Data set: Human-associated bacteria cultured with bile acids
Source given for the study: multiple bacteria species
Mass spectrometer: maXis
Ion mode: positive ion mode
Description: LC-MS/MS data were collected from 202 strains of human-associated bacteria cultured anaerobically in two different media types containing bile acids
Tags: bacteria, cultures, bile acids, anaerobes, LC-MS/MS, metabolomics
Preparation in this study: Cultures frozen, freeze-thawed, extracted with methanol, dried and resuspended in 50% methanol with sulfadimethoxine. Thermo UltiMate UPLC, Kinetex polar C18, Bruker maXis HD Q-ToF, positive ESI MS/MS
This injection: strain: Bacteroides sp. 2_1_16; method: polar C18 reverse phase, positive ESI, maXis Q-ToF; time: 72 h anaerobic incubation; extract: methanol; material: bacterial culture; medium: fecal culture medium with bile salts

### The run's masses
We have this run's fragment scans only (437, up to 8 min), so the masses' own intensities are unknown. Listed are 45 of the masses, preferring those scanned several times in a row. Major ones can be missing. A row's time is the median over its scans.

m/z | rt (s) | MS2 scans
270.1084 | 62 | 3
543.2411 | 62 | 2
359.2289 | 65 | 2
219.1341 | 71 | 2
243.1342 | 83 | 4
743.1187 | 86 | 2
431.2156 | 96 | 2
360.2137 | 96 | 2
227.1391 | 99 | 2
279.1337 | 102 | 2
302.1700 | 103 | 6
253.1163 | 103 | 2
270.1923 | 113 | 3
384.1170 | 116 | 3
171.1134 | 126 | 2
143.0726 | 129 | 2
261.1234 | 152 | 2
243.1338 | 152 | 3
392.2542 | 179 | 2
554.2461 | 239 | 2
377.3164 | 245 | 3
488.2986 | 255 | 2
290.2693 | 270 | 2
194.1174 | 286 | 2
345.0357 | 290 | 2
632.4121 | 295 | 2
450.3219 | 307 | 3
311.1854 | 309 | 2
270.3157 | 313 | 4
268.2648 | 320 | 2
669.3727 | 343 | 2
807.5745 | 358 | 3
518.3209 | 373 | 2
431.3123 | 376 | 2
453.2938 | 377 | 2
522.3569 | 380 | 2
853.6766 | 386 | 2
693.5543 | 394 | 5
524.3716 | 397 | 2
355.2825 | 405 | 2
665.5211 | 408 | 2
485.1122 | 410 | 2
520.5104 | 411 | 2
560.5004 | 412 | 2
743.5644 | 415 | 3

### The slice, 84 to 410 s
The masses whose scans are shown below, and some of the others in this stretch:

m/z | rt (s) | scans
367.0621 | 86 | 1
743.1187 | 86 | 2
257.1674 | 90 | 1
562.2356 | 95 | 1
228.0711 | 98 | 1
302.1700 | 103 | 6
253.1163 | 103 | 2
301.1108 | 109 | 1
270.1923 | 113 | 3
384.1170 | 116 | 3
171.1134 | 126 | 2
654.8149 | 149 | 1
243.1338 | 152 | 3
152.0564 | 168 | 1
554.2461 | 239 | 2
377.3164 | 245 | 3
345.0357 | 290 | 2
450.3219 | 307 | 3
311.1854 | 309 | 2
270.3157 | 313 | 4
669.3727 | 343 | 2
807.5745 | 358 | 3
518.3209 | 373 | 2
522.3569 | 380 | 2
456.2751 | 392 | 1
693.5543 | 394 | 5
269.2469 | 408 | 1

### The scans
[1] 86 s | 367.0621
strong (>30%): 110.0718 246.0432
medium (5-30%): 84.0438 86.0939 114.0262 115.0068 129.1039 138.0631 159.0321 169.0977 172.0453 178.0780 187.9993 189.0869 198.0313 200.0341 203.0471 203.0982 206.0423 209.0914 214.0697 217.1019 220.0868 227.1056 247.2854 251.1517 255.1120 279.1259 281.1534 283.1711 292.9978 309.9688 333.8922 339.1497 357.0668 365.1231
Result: By mass alone: 84.0438 C4H6NO+. Often a marker: 84.0438 (glutamate or glutamine fragment); isomers are possible.

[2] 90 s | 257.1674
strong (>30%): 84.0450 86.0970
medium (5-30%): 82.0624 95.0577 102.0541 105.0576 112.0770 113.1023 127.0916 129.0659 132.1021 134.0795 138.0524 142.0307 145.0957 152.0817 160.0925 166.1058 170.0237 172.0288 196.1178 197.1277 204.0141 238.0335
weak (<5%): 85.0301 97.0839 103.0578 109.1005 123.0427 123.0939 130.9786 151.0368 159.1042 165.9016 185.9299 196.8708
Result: By mass alone: 86.0970 C5H12N+, 84.0450 C4H6NO+. Often a marker: 86.0970 (leucine or isoleucine immonium), 84.0450 (glutamate or glutamine fragment); isomers are possible.

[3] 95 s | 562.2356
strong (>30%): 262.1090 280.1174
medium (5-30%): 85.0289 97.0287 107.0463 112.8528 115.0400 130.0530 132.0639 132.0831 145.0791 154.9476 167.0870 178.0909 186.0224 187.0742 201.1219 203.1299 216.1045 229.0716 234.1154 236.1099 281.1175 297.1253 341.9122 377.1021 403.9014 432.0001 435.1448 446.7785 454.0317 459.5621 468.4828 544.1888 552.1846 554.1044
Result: By mass alone: 97.0287 C5H5O2+, 85.0289 C4H5O2+.

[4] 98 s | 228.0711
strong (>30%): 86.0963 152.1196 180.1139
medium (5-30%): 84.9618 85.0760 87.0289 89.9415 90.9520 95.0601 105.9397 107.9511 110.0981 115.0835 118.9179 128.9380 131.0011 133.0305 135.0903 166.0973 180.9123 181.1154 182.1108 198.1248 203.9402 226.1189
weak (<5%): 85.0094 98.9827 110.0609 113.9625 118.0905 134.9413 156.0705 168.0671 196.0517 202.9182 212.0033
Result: Unassigned.

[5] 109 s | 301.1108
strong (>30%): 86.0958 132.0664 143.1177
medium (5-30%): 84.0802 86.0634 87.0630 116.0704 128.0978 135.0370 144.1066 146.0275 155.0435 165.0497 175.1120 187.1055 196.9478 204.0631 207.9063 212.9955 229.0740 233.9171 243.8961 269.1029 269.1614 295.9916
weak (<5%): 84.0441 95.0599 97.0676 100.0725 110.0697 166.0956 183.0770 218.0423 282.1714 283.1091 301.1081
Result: By mass alone: 132.0664 C5H10NO3+, 116.0704 C5H10NO2+, 86.0958 C5H12N+, 84.0802 C5H10N+. Often a marker: 86.0958 (leucine or isoleucine immonium); isomers are possible.

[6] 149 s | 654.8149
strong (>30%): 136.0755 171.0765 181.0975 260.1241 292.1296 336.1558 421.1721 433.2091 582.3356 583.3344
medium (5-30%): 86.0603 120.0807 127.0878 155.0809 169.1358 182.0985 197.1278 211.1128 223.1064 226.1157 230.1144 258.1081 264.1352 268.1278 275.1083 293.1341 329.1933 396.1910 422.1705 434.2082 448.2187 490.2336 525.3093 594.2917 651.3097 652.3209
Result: By mass alone: 120.0807 C8H10N+, 86.0603 C4H8NO+. Often a marker: 120.0807 (phenylalanine immonium); isomers are possible.

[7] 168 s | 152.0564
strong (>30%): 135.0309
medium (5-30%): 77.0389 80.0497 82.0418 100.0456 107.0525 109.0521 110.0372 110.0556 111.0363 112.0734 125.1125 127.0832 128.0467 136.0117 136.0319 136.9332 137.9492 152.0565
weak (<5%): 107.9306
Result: The ion is C5H6N5O+. This scan alone may not settle the call.
Peaks: m/z 152.0565 precursor; m/z 135.0309 C5H3N4O+ loss of NH3

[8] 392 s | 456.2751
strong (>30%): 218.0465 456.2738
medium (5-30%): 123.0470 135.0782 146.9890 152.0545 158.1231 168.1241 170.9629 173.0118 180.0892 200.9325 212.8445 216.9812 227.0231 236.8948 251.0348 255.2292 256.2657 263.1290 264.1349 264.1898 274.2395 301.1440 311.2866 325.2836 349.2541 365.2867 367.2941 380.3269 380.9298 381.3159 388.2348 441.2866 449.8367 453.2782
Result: The ion is C22H43NNaO5S+. This ion alone may not settle the call.

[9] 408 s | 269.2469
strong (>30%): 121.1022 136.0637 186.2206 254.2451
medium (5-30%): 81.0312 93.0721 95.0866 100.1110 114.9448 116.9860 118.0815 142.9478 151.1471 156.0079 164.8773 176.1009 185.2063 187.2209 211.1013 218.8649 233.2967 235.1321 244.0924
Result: Ion formula probably C17H33O2+. This scan alone may not settle the call. Much of the strong signal is not assigned to this ion.

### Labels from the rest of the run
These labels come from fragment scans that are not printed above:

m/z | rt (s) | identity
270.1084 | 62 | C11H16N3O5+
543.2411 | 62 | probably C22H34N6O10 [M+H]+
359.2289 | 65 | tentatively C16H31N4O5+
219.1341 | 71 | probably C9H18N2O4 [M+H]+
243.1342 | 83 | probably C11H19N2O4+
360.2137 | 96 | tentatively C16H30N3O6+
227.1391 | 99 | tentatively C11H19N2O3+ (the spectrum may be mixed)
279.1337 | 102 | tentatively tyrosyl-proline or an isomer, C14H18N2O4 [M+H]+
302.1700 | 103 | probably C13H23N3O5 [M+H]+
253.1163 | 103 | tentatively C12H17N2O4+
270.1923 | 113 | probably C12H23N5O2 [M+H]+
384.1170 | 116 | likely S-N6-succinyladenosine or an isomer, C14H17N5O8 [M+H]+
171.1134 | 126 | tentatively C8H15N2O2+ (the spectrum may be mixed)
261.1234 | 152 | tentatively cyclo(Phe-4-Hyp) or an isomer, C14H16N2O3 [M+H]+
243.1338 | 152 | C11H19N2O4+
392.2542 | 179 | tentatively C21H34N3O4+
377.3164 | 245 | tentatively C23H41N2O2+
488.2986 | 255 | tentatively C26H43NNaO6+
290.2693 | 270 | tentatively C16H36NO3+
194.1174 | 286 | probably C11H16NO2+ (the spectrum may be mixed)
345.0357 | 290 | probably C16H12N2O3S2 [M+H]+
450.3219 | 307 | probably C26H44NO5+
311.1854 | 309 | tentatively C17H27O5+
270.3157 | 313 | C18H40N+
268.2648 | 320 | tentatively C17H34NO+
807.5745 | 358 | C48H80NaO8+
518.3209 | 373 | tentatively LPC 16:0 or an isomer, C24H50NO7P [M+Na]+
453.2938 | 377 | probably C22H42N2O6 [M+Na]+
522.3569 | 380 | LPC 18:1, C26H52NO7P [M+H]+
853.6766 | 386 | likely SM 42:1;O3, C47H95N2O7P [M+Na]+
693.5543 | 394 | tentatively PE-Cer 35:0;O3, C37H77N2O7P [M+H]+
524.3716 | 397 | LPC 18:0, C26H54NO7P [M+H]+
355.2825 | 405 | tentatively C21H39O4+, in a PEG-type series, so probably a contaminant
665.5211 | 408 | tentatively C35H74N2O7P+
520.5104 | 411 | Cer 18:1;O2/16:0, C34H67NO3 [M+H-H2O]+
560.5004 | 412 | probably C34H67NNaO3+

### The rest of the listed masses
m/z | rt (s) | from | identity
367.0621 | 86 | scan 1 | unassigned
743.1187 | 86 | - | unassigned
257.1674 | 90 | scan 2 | unassigned
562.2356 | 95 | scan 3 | unassigned
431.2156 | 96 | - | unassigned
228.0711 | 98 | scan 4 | unassigned
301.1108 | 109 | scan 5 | unassigned
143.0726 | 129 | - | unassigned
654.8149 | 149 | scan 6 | unassigned
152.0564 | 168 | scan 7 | probably C5H6N5O+
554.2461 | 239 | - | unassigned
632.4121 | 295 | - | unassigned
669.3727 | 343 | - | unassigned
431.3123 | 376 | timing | probably [M+H]+ of the molecule that gives 453.2938 (C22H42N2O6)
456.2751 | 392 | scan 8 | probably C22H43NNaO5S+
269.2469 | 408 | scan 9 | tentatively C17H33O2+ (the spectrum may be mixed)
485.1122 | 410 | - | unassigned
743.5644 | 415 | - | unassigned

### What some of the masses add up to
- At 377 s, 2 masses probably come from one molecule, C22H42N2O6: 453.2938 [M+Na]+ and 431.3123 [M+H]+.